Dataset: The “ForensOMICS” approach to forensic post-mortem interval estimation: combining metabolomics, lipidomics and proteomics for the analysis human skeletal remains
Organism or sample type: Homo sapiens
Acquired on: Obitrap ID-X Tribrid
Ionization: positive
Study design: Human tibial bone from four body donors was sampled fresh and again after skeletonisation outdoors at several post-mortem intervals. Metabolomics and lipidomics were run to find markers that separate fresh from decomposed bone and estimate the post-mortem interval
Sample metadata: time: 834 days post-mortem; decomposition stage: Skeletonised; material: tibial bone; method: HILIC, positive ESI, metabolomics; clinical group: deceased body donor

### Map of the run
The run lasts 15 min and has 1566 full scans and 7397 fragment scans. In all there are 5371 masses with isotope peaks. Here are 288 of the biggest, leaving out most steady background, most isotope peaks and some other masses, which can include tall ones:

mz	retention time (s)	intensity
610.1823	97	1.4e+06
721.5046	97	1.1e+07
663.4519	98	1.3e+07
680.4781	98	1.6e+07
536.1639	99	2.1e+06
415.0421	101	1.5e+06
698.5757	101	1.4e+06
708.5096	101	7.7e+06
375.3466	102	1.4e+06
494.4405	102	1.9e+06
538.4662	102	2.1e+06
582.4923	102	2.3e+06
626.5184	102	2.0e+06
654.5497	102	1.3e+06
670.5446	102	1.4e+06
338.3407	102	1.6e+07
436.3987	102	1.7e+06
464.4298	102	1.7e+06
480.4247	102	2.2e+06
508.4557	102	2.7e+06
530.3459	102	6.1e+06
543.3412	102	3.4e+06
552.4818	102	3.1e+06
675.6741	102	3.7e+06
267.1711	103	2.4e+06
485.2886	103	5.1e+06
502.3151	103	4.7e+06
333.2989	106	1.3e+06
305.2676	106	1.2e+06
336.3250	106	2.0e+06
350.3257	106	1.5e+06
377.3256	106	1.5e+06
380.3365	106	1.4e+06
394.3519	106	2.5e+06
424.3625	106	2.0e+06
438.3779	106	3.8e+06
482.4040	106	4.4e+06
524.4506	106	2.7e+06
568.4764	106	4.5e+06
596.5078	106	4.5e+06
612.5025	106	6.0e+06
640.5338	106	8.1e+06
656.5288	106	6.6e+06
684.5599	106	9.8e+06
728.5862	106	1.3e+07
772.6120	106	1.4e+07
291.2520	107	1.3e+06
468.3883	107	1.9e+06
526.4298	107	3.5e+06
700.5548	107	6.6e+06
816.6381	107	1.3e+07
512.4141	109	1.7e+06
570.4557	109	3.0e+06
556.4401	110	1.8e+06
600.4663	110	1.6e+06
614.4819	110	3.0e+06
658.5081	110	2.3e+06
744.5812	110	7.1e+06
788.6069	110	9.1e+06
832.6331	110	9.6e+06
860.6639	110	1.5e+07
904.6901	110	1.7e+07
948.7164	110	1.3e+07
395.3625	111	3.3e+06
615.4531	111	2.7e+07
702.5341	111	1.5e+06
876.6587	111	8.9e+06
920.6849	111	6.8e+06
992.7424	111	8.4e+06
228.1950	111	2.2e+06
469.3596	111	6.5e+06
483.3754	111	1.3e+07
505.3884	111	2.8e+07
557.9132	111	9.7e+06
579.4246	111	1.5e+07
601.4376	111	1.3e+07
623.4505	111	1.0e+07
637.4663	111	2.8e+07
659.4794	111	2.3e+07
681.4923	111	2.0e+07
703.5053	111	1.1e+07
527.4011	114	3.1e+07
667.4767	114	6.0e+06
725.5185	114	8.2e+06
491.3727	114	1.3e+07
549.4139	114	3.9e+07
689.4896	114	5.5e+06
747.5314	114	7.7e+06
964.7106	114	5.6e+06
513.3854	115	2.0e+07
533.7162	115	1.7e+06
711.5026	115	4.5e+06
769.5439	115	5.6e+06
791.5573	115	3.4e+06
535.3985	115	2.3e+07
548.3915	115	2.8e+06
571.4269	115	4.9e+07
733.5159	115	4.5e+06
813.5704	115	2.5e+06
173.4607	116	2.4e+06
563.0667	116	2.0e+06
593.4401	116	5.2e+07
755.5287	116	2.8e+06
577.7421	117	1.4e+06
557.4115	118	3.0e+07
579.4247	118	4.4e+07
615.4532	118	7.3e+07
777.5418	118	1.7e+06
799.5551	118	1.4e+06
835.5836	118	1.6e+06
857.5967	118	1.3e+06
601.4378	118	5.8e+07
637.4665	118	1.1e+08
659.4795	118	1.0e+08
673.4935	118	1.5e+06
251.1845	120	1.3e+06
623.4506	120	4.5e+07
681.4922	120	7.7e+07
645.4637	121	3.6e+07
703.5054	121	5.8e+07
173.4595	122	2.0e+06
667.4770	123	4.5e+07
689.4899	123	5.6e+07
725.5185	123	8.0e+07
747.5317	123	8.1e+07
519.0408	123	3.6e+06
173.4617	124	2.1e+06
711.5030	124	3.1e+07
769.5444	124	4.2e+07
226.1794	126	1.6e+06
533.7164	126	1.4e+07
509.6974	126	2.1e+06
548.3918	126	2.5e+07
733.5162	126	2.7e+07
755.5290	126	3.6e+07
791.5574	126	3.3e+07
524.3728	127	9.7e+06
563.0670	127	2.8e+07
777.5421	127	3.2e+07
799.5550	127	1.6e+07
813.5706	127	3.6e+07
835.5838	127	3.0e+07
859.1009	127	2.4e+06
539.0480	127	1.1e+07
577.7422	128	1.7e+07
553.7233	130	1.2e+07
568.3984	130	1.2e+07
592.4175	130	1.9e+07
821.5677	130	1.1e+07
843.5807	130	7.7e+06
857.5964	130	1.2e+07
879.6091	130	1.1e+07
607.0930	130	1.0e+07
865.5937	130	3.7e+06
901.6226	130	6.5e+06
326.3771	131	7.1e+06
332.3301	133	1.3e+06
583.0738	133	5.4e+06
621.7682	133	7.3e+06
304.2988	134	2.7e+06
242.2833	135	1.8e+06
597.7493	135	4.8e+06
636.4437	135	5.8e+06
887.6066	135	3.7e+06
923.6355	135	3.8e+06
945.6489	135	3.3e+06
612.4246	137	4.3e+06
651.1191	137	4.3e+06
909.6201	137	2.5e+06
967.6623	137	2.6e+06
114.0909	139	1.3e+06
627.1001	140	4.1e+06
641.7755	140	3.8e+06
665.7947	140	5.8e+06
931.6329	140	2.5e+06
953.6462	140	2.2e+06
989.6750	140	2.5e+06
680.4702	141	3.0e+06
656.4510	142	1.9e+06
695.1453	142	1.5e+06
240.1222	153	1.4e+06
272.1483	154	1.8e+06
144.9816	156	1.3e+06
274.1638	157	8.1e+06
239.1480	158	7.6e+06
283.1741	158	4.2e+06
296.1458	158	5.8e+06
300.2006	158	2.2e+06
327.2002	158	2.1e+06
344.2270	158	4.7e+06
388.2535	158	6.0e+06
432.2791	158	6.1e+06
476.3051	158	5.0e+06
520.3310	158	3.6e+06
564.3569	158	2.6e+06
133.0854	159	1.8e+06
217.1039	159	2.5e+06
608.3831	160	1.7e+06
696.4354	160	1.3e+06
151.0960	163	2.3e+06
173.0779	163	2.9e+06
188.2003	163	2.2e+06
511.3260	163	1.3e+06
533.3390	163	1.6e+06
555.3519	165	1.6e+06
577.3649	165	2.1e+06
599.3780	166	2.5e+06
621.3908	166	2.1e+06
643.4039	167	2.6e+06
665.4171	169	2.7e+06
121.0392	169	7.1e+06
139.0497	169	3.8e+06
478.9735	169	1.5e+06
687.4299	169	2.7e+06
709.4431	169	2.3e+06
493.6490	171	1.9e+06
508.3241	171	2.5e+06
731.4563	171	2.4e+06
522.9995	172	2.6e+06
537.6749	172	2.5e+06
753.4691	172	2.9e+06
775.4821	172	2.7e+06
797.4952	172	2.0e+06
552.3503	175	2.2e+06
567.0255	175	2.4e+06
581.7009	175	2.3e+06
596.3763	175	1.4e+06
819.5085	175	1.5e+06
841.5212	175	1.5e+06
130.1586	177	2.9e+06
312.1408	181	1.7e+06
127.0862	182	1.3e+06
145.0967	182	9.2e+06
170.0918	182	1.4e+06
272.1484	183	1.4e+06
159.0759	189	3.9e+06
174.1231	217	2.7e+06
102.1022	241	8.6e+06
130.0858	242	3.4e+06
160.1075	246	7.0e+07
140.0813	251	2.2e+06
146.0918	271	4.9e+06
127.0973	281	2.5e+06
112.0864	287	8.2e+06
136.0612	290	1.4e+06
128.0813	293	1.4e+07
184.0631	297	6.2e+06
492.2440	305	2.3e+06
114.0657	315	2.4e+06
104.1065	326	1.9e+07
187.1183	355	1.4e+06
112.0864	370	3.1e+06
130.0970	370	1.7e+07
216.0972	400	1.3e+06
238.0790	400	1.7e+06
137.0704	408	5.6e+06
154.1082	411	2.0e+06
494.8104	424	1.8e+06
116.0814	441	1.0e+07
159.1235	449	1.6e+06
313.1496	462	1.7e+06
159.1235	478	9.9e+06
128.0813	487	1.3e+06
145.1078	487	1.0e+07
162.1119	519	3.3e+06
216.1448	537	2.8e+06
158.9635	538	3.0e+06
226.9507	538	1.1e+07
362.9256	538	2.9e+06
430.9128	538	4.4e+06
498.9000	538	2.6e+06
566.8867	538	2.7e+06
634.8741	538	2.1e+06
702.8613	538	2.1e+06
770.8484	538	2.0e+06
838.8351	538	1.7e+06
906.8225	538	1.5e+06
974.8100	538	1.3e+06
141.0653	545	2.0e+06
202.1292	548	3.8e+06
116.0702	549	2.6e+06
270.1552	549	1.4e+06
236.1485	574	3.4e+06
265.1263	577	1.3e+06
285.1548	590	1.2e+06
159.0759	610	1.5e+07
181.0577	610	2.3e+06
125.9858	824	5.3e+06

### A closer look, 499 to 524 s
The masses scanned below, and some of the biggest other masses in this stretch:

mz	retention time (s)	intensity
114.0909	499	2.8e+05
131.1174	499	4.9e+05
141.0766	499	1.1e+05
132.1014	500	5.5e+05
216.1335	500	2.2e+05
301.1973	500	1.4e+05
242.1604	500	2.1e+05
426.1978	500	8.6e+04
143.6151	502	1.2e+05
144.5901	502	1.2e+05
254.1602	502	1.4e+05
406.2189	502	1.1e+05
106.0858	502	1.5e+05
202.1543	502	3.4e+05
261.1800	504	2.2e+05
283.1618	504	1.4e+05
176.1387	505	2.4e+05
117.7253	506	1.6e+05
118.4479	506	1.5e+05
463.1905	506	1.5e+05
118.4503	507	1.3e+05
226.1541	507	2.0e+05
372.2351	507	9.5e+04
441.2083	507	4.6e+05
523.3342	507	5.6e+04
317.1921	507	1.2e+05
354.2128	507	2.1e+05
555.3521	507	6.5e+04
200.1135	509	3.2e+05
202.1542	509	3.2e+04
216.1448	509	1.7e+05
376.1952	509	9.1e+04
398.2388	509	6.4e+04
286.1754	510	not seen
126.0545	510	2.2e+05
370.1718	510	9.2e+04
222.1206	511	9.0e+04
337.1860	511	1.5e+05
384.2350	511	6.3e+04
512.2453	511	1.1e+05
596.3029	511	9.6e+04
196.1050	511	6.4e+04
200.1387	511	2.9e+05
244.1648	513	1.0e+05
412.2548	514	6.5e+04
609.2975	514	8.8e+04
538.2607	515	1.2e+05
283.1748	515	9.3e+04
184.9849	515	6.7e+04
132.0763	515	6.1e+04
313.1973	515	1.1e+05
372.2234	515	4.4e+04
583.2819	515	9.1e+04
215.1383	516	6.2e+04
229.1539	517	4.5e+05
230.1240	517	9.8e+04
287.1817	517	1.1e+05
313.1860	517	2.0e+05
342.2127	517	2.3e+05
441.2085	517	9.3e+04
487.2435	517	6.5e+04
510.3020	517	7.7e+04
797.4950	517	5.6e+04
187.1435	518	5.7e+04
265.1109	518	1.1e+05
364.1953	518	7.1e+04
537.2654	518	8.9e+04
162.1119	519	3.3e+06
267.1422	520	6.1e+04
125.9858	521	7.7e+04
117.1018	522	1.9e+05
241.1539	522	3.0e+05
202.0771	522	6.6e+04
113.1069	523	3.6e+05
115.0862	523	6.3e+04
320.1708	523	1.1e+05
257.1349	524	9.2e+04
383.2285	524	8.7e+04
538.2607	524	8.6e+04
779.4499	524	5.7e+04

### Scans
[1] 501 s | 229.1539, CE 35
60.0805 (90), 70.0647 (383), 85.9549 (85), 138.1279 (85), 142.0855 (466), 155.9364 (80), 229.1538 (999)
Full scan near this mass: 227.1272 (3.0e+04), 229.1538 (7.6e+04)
Ion formula C11H21N2O3+; adduct and structure open. Confidence 0.96. Class: Carboxylic acids and derivatives.
Peak assignments: 60.0805 C3H10N+ | 70.0647 C4H8N+ | 138.1279 C9H16N+ (loss of C2H5NO3) | 142.0855 C7H12NO2+ (loss of C4H9NO) | 229.1538 precursor
Structure candidates, most likely first: 0.10 Tmap, CC(C(=O)N1CCCC1C(=O)[O-])[N+](C)(C)C as [M]+ | 0.03 C[N+](C)(C)CCC(=O)N1CCCC1C(=O)O as [M]+ (in silico) | 0.87 other

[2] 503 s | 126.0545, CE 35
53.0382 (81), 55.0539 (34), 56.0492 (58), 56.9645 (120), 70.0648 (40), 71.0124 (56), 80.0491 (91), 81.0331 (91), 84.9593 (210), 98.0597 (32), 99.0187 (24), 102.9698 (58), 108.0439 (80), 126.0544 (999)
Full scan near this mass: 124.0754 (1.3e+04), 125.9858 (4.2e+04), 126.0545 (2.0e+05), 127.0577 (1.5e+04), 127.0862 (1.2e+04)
Ion C6H8NO2+, likely [M+H]+ of C6H7NO2; structure open. Confidence 0.79.
Peak assignments: 53.0382 C4H5+ (loss of C2H3NO2) | 55.0539 C4H7+ (loss of C2HNO2) | 56.0492 C3H6N+ (loss of C3H2O2) | 70.0648 C4H8N+ (loss of C2O2) | 71.0124 C3H3O2+ (loss of C3H5N) | 80.0491 C5H6N+ (loss of CH2O2) | 81.0331 C5H5O+ (loss of CH3NO) | 98.0597 C5H8NO+ (loss of CO) | 108.0439 C6H6NO+ (loss of H2O) | 126.0544 precursor
Structure candidates for C6H7NO2 [M+H]+, most likely first: 0.09 7-methyl-4H-1,4-oxazepin-5-one, CC1=CC(=O)NC=CO1 | 0.06 2-methyl-4H-1,4-oxazepin-5-one, CC1=CNC(=O)C=CO1 | 0.04 Cc1occc(=O)c1N (in silico) | 0.03 2-methyl-1,4-oxazepin-6-ol, CC1=CN=CC(O)=CO1 | 0.03 Cc1c(N)occc1=O (in silico) | 0.75 other

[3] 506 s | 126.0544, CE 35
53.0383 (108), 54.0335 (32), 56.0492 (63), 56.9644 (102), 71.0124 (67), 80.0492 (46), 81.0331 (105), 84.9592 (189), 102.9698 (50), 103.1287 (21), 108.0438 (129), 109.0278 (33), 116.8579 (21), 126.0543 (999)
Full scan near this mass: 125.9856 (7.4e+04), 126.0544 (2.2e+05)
Ion C6H8NO2+, likely [M+H]+ of C6H7NO2; structure open. Confidence 0.79.
Peak assignments: 53.0383 C4H5+ (loss of C2H3NO2) | 54.0335 C3H4N+ (loss of C3H4O2) | 56.0492 C3H6N+ (loss of C3H2O2) | 71.0124 C3H3O2+ (loss of C3H5N) | 80.0492 C5H6N+ (loss of CH2O2) | 81.0331 C5H5O+ (loss of CH3NO) | 108.0438 C6H6NO+ (loss of H2O) | 109.0278 C6H5O2+ (loss of NH3) | 126.0543 precursor
Structure candidates for C6H7NO2 [M+H]+, most likely first: 0.09 7-methyl-4H-1,4-oxazepin-5-one, CC1=CC(=O)NC=CO1 | 0.06 2-methyl-4H-1,4-oxazepin-5-one, CC1=CNC(=O)C=CO1 | 0.04 Cc1occc(=O)c1N (in silico) | 0.03 2-methyl-1,4-oxazepin-6-ol, CC1=CN=CC(O)=CO1 | 0.03 Cc1c(N)occc1=O (in silico) | 0.75 other

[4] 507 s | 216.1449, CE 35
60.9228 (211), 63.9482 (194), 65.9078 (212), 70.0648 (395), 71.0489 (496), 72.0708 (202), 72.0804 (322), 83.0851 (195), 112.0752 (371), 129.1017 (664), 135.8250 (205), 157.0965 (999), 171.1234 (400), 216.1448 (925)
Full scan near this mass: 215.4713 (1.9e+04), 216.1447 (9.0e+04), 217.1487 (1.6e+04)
Ion C8H18N5O2+, likely [M+H]+ of C8H17N5O2; structure open. Confidence 0.93. Class: Carboxylic acids and derivatives. A better scan would help confirm this.
Peak assignments: 70.0648 C4H8N+ | 71.0489 C4H7O+ | 72.0804 C4H10N+ | 112.0752 C6H10NO+ | 129.1017 C6H13N2O+ (loss of C2H5N3O) | 157.0965 C7H13N2O2+ (loss of CH5N3) | 171.1234 C7H15N4O+ (loss of CH3NO) | 216.1448 precursor
Structure candidates for C8H17N5O2 [M+H]+, most likely first: 0.11 CNC(=O)C(CCCNC(=N)N)NC=O (in silico) | 0.10 2-acetamido-5-(diaminomethylideneamino)pentanamide, CC(=O)NC(CCCN=C(N)N)C(N)=O | 0.79 other

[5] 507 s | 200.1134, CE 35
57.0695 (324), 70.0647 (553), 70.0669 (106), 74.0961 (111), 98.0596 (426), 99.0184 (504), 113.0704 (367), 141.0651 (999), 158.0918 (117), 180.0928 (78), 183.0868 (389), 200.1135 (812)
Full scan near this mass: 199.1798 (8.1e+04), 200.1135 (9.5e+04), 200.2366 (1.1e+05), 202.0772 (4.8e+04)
Ion C7H14N5O2+, likely [M+H]+ of C7H13N5O2; structure open. Confidence 0.74. The spectrum may be mixed.
Peak assignments: 57.0695 C4H9+ | 70.0647 C4H8N+ | 74.0961 C4H12N+ | 98.0596 C5H8NO+ | 99.0184 C3H3N2O2+ | 113.0704 C5H9N2O+ (loss of C2H5N3O) | 141.0651 C6H9N2O2+ (loss of CH5N3) | 158.0918 C6H12N3O2+ (loss of CH2N2) | 183.0868 C7H11N4O2+ (loss of NH3) | 200.1135 precursor
Structure candidates for C7H13N5O2 [M+H]+, most likely first: 0.30 2-[3-(2,5-dioxoimidazolidin-4-yl)propyl]guanidine, NC(N)=NCCCC1NC(=O)NC1=O | 0.70 other

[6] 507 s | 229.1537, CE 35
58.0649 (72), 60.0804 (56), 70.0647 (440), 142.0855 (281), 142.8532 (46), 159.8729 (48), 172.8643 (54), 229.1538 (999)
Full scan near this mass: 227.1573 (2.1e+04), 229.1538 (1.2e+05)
[M]+ of C11H21N2O3; best candidate, uncertain: Tmap, CC(C(=O)N1CCCC1C(=O)[O-])[N+](C)(C)C. Confidence 0.67. Class: Carboxylic acids and derivatives.
Peak assignments: 58.0649 C3H8N+ | 60.0804 C3H10N+ | 70.0647 C4H8N+ | 142.0855 C7H12NO2+ (loss of C4H9NO) | 229.1538 precursor
Structure candidates for C11H20N2O3 [M]+, most likely first: 0.67 Tmap, CC(C(=O)N1CCCC1C(=O)[O-])[N+](C)(C)C | 0.33 other

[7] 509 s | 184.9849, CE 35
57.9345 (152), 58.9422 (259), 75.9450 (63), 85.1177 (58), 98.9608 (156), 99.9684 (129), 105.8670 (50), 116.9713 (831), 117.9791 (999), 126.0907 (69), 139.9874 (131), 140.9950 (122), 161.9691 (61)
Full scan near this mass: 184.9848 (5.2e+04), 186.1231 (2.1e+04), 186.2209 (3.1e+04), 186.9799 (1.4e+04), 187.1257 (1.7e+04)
Likely inorganic or metal-containing ion. Confidence 0.80.

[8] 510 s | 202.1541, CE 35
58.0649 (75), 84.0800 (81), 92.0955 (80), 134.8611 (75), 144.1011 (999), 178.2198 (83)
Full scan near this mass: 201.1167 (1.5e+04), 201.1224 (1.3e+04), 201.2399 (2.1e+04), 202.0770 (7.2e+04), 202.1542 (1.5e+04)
Ion formula C9H20N3O2+; adduct and structure open. Confidence 0.97.
Peak assignments: 58.0649 C3H8N+ | 84.0800 C5H10N+ | 144.1011 C7H14NO2+ (loss of C2H6N2)

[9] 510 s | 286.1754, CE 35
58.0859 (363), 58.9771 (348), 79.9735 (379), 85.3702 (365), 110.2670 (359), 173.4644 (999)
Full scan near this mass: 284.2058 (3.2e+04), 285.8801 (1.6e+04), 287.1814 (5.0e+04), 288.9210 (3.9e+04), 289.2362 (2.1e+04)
Ion formula C13H24N3O4+; adduct and structure open. A better scan would help confirm this. Much of the strong signal is not assigned to this ion.

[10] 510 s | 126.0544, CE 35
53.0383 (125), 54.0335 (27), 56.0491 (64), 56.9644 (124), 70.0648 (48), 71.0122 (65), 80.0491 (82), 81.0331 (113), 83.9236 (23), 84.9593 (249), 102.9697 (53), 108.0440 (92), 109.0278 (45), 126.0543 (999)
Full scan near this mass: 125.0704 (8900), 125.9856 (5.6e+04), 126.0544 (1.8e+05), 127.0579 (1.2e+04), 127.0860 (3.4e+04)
Ion C6H8NO2+, likely [M+H]+ of C6H7NO2; structure open. Confidence 0.79.
Peak assignments: 53.0383 C4H5+ (loss of C2H3NO2) | 54.0335 C3H4N+ (loss of C3H4O2) | 56.0491 C3H6N+ (loss of C3H2O2) | 70.0648 C4H8N+ (loss of C2O2) | 71.0122 C3H3O2+ (loss of C3H5N) | 80.0491 C5H6N+ (loss of CH2O2) | 81.0331 C5H5O+ (loss of CH3NO) | 108.0440 C6H6NO+ (loss of H2O) | 109.0278 C6H5O2+ (loss of NH3) | 126.0543 precursor
Structure candidates for C6H7NO2 [M+H]+, most likely first: 0.09 7-methyl-4H-1,4-oxazepin-5-one, CC1=CC(=O)NC=CO1 | 0.06 2-methyl-4H-1,4-oxazepin-5-one, CC1=CNC(=O)C=CO1 | 0.04 Cc1occc(=O)c1N (in silico) | 0.03 2-methyl-1,4-oxazepin-6-ol, CC1=CN=CC(O)=CO1 | 0.03 Cc1c(N)occc1=O (in silico) | 0.75 other

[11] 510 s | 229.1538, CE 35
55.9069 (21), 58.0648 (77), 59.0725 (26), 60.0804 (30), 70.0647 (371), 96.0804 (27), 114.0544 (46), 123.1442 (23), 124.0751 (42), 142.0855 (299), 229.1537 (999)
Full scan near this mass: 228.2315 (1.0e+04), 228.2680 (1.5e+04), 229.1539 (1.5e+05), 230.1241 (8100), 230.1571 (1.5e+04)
[M]+ of C11H21N2O3; best candidate, uncertain: Tmap, CC(C(=O)N1CCCC1C(=O)[O-])[N+](C)(C)C. Confidence 0.69. Class: Carboxylic acids and derivatives.
Peak assignments: 58.0648 C3H8N+ | 60.0804 C3H10N+ | 70.0647 C4H8N+ | 96.0804 C6H10N+ | 114.0544 C5H8NO2+ | 124.0751 C7H10NO+ | 142.0855 C7H12NO2+ (loss of C4H9NO) | 229.1537 precursor
Structure candidates for C11H20N2O3 [M]+, most likely first: 0.69 Tmap, CC(C(=O)N1CCCC1C(=O)[O-])[N+](C)(C)C | 0.31 other

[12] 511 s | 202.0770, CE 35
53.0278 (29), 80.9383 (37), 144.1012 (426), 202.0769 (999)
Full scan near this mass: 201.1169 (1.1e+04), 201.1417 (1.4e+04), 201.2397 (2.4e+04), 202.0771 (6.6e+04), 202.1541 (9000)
Best ion formula, uncertain: C2H12N5O6+. Possibly formed in the source.

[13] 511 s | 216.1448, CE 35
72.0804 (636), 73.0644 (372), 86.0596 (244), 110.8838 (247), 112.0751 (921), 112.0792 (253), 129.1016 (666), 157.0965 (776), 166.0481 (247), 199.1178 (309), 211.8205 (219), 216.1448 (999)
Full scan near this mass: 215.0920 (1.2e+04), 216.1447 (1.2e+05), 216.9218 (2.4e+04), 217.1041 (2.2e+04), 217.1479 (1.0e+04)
Best ion formula, uncertain: C8H18N5O2+. Confidence 0.87.
Peak assignments: 72.0804 C4H10N+ | 73.0644 C4H9O+ | 86.0596 C4H8NO+ | 112.0751 C6H10NO+ | 129.1016 C6H13N2O+ (loss of C2H5N3O) | 157.0965 C7H13N2O2+ (loss of CH5N3) | 199.1178 C8H15N4O2+ (loss of NH3) | 216.1448 precursor
Structure candidates for C8H17N5O2 [M+H]+, most likely first: 0.05 [N-]=[N+]=NCCOC(=O)NCCCCCN (in silico) | 0.05 2-acetamido-5-(diaminomethylideneamino)pentanamide, CC(=O)NC(CCCN=C(N)N)C(N)=O | 0.05 5-(diaminomethylideneamino)-2-formamidohexanamide, CC(CCC(NC=O)C(N)=O)N=C(N)N | 0.85 other

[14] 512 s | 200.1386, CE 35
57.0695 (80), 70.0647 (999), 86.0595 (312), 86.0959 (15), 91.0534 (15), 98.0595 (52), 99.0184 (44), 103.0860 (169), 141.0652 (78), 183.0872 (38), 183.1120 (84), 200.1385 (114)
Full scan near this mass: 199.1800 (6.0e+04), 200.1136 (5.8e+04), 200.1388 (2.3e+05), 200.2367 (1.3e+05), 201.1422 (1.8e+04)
Ion C9H18N3O2+, likely [M+H]+ of C9H17N3O2; structure open. Confidence 0.88. Class: Carboxylic acids and derivatives.
Peak assignments: 57.0695 C4H9+ | 70.0647 C4H8N+ | 86.0595 C4H8NO+ | 98.0595 C5H8NO+ | 99.0184 C3H3N2O2+ | 103.0860 C4H11N2O+ (loss of C5H7NO) | 141.0652 C6H9N2O2+ (loss of C3H9N) | 183.1120 C9H15N2O2+ (loss of NH3) | 200.1385 precursor
Structure candidates for C9H17N3O2 [M+H]+, most likely first: 0.19 N-(4-amino-4-oxobutyl)pyrrolidine-2-carboxamide, NC(=O)CCCNC(=O)C1CCCN1 | 0.04 2-amino-N-(4-amino-4-oxobutyl)pent-4-enamide, C=CCC(N)C(=O)NCCCC(N)=O | 0.77 other

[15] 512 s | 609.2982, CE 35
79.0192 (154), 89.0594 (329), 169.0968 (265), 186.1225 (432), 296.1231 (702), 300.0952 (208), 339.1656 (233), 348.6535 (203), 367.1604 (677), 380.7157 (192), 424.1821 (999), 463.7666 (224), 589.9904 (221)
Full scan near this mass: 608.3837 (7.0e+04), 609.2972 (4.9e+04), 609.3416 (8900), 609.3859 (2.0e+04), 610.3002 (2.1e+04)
Best ion formula, uncertain: C26H41N8O9+. A better scan would help confirm this. Confidence 0.70.
Peak assignments: 89.0594 C4H9O2+ | 169.0968 C8H13N2O2+ | 186.1225 C8H16N3O2+ | 300.0952 C13H12N6O3+• | 424.1821 C20H28N2O8+•

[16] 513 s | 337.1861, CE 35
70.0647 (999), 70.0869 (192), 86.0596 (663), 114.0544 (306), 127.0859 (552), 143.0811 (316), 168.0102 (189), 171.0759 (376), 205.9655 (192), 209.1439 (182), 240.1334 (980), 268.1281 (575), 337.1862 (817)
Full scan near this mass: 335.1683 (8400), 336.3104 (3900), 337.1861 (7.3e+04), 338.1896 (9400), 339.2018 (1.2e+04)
Ion C16H25N4O4+, likely [M+H]+ of C16H24N4O4; structure open. Confidence 0.96. Class: Carboxylic acids and derivatives.
Peak assignments: 70.0647 C4H8N+ | 86.0596 C4H8NO+ | 114.0544 C5H8NO2+ | 127.0859 C6H11N2O+ | 143.0811 C6H11N2O2+ | 171.0759 C7H11N2O3+ | 240.1334 C11H18N3O3+ (loss of C5H7NO) | 268.1281 C12H18N3O4+ (loss of C4H7N) | 337.1862 precursor

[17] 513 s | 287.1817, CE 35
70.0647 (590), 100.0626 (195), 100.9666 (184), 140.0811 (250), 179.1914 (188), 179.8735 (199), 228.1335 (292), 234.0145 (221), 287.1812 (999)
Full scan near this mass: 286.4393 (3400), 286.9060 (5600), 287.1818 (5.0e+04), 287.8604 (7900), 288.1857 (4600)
Best ion formula, uncertain: C11H23N6O3+. Another ion of the same compound would help confirm this. Confidence 0.63.
Peak assignments: 70.0647 C4H8N+ | 140.0811 C6H10N3O+ | 228.1335 C10H18N3O3+ (loss of CH5N3) | 287.1812 precursor

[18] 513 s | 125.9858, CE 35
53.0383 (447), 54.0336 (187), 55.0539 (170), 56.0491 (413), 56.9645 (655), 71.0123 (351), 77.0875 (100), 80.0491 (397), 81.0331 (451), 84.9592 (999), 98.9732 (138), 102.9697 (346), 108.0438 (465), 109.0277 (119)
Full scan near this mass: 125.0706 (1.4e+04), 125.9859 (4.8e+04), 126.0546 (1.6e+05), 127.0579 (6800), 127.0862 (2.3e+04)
Unknown. The spectrum may be mixed.

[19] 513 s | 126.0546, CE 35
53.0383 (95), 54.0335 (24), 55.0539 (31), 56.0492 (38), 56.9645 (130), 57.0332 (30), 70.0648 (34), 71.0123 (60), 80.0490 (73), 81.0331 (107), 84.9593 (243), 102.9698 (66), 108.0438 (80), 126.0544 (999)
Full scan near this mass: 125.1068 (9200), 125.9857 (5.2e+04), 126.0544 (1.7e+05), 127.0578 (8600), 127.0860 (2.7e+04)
Ion C6H8NO2+, likely [M+H]+ of C6H7NO2; structure open. Confidence 0.79.
Peak assignments: 53.0383 C4H5+ (loss of C2H3NO2) | 54.0335 C3H4N+ (loss of C3H4O2) | 55.0539 C4H7+ (loss of C2HNO2) | 56.0492 C3H6N+ (loss of C3H2O2) | 57.0332 C3H5O+ (loss of C3H3NO) | 70.0648 C4H8N+ (loss of C2O2) | 71.0123 C3H3O2+ (loss of C3H5N) | 80.0490 C5H6N+ (loss of CH2O2) | 81.0331 C5H5O+ (loss of CH3NO) | 108.0438 C6H6NO+ (loss of H2O) | 126.0544 precursor
Structure candidates for C6H7NO2 [M+H]+, most likely first: 0.09 7-methyl-4H-1,4-oxazepin-5-one, CC1=CC(=O)NC=CO1 | 0.06 2-methyl-4H-1,4-oxazepin-5-one, CC1=CNC(=O)C=CO1 | 0.04 Cc1occc(=O)c1N (in silico) | 0.03 2-methyl-1,4-oxazepin-6-ol, CC1=CN=CC(O)=CO1 | 0.03 Cc1c(N)occc1=O (in silico) | 0.75 other

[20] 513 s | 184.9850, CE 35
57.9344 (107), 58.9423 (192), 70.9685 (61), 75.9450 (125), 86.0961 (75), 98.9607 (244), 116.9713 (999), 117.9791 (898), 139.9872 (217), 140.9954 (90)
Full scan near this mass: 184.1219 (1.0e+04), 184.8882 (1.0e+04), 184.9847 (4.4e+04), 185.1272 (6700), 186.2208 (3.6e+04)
Likely inorganic or metal-containing ion. Confidence 0.80.

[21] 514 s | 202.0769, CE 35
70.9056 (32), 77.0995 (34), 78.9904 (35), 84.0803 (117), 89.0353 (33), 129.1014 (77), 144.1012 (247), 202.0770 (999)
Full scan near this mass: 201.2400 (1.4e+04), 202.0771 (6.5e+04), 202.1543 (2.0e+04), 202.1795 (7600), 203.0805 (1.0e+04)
No confident match or formula.

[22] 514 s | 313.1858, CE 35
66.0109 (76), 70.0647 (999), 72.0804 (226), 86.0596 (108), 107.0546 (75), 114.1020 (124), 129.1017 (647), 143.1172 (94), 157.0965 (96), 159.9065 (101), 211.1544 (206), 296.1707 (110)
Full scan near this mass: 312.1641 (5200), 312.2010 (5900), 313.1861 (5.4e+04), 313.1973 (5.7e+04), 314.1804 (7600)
Ion C14H25N4O4+, likely [M+H]+ of C14H24N4O4; structure open. Confidence 0.92.
Peak assignments: 70.0647 C4H8N+ | 72.0804 C4H10N+ | 86.0596 C4H8NO+ | 114.1020 C5H12N3+ | 129.1017 C6H13N2O+ | 143.1172 C7H15N2O+ | 157.0965 C7H13N2O2+ | 211.1544 C10H19N4O+

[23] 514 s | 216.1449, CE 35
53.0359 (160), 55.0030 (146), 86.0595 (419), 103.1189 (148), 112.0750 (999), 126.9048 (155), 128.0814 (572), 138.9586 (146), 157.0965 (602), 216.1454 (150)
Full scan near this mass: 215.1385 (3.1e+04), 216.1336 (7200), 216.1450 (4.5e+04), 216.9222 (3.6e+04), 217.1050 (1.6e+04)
Ion C8H18N5O2+, likely [M+H]+ of C8H17N5O2; structure open. Confidence 0.97. Class: Carboxylic acids and derivatives.
Peak assignments: 86.0595 C4H8NO+ | 112.0750 C6H10NO+ | 128.0814 C5H10N3O+ (loss of C3H8N2O) | 157.0965 C7H13N2O2+ (loss of CH5N3) | 216.1454 precursor
Structure candidates for C8H17N5O2 [M+H]+, most likely first: 0.22 CC(NC(=O)CCCN=C(N)N)C(N)=O (in silico) | 0.78 other

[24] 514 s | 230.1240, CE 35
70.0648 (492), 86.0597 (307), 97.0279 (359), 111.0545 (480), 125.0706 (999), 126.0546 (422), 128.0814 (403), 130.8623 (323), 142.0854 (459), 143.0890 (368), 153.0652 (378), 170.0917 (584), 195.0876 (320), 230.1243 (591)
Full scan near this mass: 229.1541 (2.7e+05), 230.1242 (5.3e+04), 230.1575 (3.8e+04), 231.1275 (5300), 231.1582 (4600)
Best ion formula, uncertain: C8H16N5O3+. A better scan would help confirm this. Confidence 0.82.
Peak assignments: 70.0648 C4H8N+ | 86.0597 C4H8NO+ | 97.0279 C5H5O2+ | 111.0545 C5H7N2O+ | 125.0706 C6H9N2O+ | 126.0546 C6H8NO2+ | 128.0814 C5H10N3O+ | 153.0652 C7H9N2O2+ (loss of CH7N3O) | 170.0917 C7H12N3O2+ (loss of CH4N2O) | 195.0876 C8H11N4O2+ (loss of H2O + NH3) | 230.1243 precursor
Structure candidates for C8H15N5O3 [M+H]+, most likely first: 0.10 N=C(N)NCC1CC1(N)C(=O)NCC(=O)O (in silico) | 0.90 other

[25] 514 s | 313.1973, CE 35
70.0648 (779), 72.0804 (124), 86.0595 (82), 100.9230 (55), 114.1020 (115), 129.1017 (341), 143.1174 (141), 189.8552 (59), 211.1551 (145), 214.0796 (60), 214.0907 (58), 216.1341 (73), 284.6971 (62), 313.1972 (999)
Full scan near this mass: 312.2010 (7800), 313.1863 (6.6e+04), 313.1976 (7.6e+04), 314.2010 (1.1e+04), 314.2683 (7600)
Not annotated.

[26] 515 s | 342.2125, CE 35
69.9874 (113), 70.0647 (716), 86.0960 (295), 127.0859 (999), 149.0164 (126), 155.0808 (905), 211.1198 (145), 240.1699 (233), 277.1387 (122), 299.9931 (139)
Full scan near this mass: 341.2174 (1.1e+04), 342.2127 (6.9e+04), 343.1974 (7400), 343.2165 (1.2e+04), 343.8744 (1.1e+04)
Ion C15H28N5O4+, likely [M+H]+ of C15H27N5O4; structure open. Confidence 0.95. Class: Polypeptides.
Peak assignments: 70.0647 C4H8N+ | 86.0960 C5H12N+ | 127.0859 C6H11N2O+ | 155.0808 C7H11N2O2+ | 211.1198 C11H17NO3+• | 240.1699 C12H22N3O2+

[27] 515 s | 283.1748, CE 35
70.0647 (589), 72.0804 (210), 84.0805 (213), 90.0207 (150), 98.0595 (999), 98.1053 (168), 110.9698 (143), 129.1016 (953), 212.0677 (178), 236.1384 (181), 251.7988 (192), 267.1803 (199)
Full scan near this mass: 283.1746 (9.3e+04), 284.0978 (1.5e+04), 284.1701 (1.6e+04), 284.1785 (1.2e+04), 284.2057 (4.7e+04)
Candidate ion formulas, none certain: C13H23N4O3+, score 0.26.

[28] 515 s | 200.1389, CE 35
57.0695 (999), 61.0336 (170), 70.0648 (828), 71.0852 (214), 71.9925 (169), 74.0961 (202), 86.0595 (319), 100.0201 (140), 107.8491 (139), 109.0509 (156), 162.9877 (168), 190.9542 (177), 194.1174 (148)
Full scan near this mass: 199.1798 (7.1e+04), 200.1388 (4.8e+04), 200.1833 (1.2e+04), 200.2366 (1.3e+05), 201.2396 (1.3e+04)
Best ion formula, uncertain: C9H18N3O2+. Confidence 0.71. The spectrum may be mixed.
Peak assignments: 57.0695 C4H9+ | 70.0648 C4H8N+ | 71.0852 C5H11+ | 74.0961 C4H12N+ | 86.0595 C4H8NO+ | 109.0509 C6H7NO+•

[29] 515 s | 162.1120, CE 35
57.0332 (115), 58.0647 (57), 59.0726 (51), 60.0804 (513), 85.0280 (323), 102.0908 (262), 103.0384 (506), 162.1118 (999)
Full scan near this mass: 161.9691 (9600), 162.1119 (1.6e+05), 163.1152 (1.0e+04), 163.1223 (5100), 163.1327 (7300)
Ion formula C7H16NO3+; adduct and structure open. Confidence 1.00. Class: Organonitrogen compounds.
Peak assignments: 57.0332 C3H5O+ | 58.0647 C3H8N+ | 60.0804 C3H10N+ | 85.0280 C4H5O2+ | 102.0908 C5H12NO+ (loss of C2H4O2) | 103.0384 C4H7O3+ (loss of C3H9N) | 162.1118 precursor

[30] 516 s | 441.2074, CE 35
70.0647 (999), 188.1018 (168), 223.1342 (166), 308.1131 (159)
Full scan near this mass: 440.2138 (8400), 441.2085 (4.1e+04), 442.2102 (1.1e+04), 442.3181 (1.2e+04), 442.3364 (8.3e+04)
Best ion formula, uncertain: C18H29N6O7+. Another ion of the same compound would help confirm this. Confidence 0.71.
Peak assignments: 70.0647 C4H8N+ | 188.1018 C7H14N3O3+ | 308.1131 C16H14N5O2+

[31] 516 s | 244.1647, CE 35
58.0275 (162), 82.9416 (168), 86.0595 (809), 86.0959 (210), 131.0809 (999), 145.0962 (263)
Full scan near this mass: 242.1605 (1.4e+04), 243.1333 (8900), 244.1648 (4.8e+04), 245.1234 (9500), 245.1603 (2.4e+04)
Ion C11H22N3O3+, likely [M+H]+ of C11H21N3O3; structure open. Confidence 0.97. Class: Carboxylic acids and derivatives.
Peak assignments: 58.0275 C2H4NO+ | 86.0595 C4H8NO+ | 86.0959 C5H12N+ | 131.0809 C5H11N2O2+ | 145.0962 C6H13N2O2+ (loss of C5H9NO)
Structure candidates for C11H21N3O3 [M+H]+, most likely first: 0.07 CCC(C)C(N)C(=O)N1CC(O)CC1C(N)=O | 0.03 CC(C)CC(N)C(=O)N1CC(O)CC1C(N)=O (in silico) | 0.90 other

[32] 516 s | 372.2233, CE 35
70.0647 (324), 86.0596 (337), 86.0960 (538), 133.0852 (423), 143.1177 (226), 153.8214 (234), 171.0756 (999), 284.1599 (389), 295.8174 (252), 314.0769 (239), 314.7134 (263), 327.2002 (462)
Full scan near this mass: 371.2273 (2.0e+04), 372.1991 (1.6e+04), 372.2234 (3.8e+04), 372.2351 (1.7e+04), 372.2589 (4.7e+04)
Best ion formula, uncertain: C16H30N5O5+. Another ion of the same compound would help confirm this. Confidence 0.70. The spectrum may be mixed.
Peak assignments: 70.0647 C4H8N+ | 86.0596 C4H8NO+ | 86.0960 C5H12N+ | 133.0852 C6H13O3+ | 143.1177 C7H15N2O+ | 171.0756 C7H11N2O3+ | 284.1599 C13H22N3O4+ (loss of C3H8N2O) | 327.2002 C15H27N4O4+ (loss of CH3NO)

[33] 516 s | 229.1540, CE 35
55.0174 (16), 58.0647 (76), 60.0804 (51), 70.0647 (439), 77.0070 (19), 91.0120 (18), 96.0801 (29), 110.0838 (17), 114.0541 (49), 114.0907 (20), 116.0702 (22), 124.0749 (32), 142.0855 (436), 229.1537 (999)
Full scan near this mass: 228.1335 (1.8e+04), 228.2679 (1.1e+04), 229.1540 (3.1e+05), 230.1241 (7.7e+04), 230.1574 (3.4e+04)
[M]+ of C11H21N2O3; best candidate, uncertain: Tmap, CC(C(=O)N1CCCC1C(=O)[O-])[N+](C)(C)C. Confidence 0.69. Class: Carboxylic acids and derivatives.
Peak assignments: 58.0647 C3H8N+ | 60.0804 C3H10N+ | 70.0647 C4H8N+ | 96.0801 C6H10N+ | 114.0541 C5H8NO2+ | 114.0907 C6H12NO+ | 116.0702 C5H10NO2+ | 124.0749 C7H10NO+ | 142.0855 C7H12NO2+ (loss of C4H9NO) | 229.1537 precursor
Structure candidates for C11H20N2O3 [M]+, most likely first: 0.69 Tmap, CC(C(=O)N1CCCC1C(=O)[O-])[N+](C)(C)C | 0.31 other

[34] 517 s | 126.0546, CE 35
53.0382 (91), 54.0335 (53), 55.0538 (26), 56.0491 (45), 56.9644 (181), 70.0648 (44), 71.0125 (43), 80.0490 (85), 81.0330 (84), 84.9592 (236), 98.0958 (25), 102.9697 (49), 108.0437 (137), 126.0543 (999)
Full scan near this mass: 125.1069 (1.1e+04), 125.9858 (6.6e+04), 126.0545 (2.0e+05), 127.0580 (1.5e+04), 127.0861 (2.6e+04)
Ion C6H8NO2+, likely [M+H]+ of C6H7NO2; structure open. Confidence 0.79.
Peak assignments: 53.0382 C4H5+ (loss of C2H3NO2) | 54.0335 C3H4N+ (loss of C3H4O2) | 55.0538 C4H7+ (loss of C2HNO2) | 56.0491 C3H6N+ (loss of C3H2O2) | 70.0648 C4H8N+ (loss of C2O2) | 71.0125 C3H3O2+ (loss of C3H5N) | 80.0490 C5H6N+ (loss of CH2O2) | 81.0330 C5H5O+ (loss of CH3NO) | 108.0437 C6H6NO+ (loss of H2O) | 126.0543 precursor
Structure candidates for C6H7NO2 [M+H]+, most likely first: 0.09 7-methyl-4H-1,4-oxazepin-5-one, CC1=CC(=O)NC=CO1 | 0.06 2-methyl-4H-1,4-oxazepin-5-one, CC1=CNC(=O)C=CO1 | 0.04 Cc1occc(=O)c1N (in silico) | 0.03 2-methyl-1,4-oxazepin-6-ol, CC1=CN=CC(O)=CO1 | 0.03 Cc1c(N)occc1=O (in silico) | 0.75 other

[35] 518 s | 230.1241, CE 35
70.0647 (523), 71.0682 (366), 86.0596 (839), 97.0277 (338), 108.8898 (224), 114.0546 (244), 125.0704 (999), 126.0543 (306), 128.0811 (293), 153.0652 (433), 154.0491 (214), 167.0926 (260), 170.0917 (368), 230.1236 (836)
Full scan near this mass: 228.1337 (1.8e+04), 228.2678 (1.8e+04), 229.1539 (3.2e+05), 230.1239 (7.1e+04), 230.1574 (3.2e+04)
Best ion formula, uncertain: C8H16N5O3+. A better scan would help confirm this. Confidence 0.82.
Peak assignments: 70.0647 C4H8N+ | 86.0596 C4H8NO+ | 97.0277 C5H5O2+ | 114.0546 C5H8NO2+ | 125.0704 C6H9N2O+ | 126.0543 C6H8NO2+ | 128.0811 C5H10N3O+ | 153.0652 C7H9N2O2+ (loss of CH7N3O) | 167.0926 C7H11N4O+ (loss of CH5NO2) | 170.0917 C7H12N3O2+ (loss of CH4N2O) | 230.1236 precursor
Structure candidates for C8H15N5O3 [M+H]+, most likely first: 0.10 N=C(N)NCC1CC1(N)C(=O)NCC(=O)O (in silico) | 0.90 other

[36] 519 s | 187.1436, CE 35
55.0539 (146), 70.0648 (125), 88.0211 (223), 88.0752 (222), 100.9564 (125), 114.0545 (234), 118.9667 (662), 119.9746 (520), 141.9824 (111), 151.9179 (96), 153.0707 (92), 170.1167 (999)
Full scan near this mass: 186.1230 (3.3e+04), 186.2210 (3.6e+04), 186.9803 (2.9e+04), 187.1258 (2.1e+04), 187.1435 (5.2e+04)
Ion C9H19N2O2+, likely [M+H]+ of C9H18N2O2; structure open. Confidence 0.74. The spectrum may be mixed.
Peak assignments: 55.0539 C4H7+ | 70.0648 C4H8N+ | 88.0752 C4H10NO+ (loss of C5H9NO) | 114.0545 C5H8NO2+ (loss of C4H11N) | 170.1167 C9H16NO2+ (loss of NH3)
Structure candidates for C9H18N2O2 [M+H]+, most likely first: 0.08 4-amino-1-morpholin-4-ylpentan-1-one, CC(N)CCC(=O)N1CCOCC1 | 0.03 5-amino-1-morpholin-4-ylpentan-1-one, NCCCCC(=O)N1CCOCC1 | 0.89 other

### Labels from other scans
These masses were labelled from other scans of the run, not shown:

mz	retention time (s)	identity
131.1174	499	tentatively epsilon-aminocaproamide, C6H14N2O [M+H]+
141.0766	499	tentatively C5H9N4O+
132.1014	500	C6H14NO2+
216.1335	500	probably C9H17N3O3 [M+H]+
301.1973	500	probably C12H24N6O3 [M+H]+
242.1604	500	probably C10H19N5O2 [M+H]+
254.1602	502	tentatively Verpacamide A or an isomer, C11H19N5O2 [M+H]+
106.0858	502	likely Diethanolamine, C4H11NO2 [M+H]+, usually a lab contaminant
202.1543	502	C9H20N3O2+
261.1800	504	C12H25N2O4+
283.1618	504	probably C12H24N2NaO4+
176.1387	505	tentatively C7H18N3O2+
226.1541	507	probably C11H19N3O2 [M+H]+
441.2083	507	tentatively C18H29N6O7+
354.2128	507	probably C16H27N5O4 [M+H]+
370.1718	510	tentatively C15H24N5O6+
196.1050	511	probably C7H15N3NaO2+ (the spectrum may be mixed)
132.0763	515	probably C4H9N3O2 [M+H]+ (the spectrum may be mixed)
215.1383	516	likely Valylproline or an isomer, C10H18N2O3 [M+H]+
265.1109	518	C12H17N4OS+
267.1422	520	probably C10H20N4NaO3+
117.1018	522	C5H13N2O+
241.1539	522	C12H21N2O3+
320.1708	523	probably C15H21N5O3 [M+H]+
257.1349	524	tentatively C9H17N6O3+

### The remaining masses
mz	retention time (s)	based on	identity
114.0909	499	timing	probably [M+H-NH3]+ of the molecule that gives 131.1174 (tentatively epsilon-aminocaproamide)
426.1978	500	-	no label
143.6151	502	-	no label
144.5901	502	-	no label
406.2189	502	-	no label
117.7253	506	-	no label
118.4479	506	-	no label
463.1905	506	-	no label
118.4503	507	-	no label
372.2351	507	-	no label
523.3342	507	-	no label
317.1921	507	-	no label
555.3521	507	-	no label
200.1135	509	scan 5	probably C7H13N5O2 [M+H]+ (the spectrum may be mixed)
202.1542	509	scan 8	C9H20N3O2+
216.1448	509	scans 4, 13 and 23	probably C8H17N5O2 [M+H]+
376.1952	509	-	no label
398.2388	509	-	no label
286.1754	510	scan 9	probably C13H24N3O4+ (the spectrum may be mixed) (not in the survey scan, so doubtful)
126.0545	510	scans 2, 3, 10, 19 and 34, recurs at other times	probably C6H7NO2 [M+H]+ (perhaps background, or a peak's tail)
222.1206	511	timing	probably [M+Na]+ of the molecule that gives 200.1387 (C9H17N3O2)
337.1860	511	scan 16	probably C16H24N4O4 [M+H]+
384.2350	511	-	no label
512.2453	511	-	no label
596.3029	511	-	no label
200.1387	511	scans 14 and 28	probably C9H17N3O2 [M+H]+
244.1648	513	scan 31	probably C11H21N3O3 [M+H]+
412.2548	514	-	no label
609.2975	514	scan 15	tentatively C26H41N8O9+
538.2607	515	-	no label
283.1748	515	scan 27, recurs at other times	no label (perhaps background, or a peak's tail)
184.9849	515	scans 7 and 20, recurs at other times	probably an inorganic or metal-containing ion (perhaps background, or a peak's tail)
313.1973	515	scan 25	no label
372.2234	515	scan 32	tentatively C16H30N5O5+ (the spectrum may be mixed)
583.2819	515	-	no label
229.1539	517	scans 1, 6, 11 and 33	tentatively Tmap, C11H21N2O3 [M]+
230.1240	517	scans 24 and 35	tentatively C8H16N5O3+
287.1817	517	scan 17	tentatively C11H23N6O3+
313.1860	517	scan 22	probably C14H24N4O4 [M+H]+
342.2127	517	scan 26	probably C15H27N5O4 [M+H]+
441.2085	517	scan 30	tentatively C18H29N6O7+
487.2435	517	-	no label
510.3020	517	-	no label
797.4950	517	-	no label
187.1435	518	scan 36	probably C9H18N2O2 [M+H]+ (the spectrum may be mixed)
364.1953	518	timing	probably [M+Na]+ of the molecule that gives 342.2127 (C15H27N5O4)
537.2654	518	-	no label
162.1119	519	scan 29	C7H16NO3+
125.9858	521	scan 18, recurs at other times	no label (perhaps background, or a peak's tail)
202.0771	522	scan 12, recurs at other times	tentatively C2H12N5O6+ (perhaps background, or a peak's tail)
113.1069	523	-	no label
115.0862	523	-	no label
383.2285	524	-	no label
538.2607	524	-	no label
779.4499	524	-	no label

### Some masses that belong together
- At 499 s, 2 masses probably come from one molecule, tentatively epsilon-aminocaproamide (C6H14N2O): 131.1174 [M+H]+ and 114.0909 [M+H-NH3]+.
- At 511 s, 2 masses probably come from one molecule, C9H17N3O2: 200.1387 [M+H]+ and 222.1206 [M+Na]+.
- At 517 s, 2 masses probably come from one molecule, C15H27N5O4: 342.2127 [M+H]+ and 364.1953 [M+Na]+.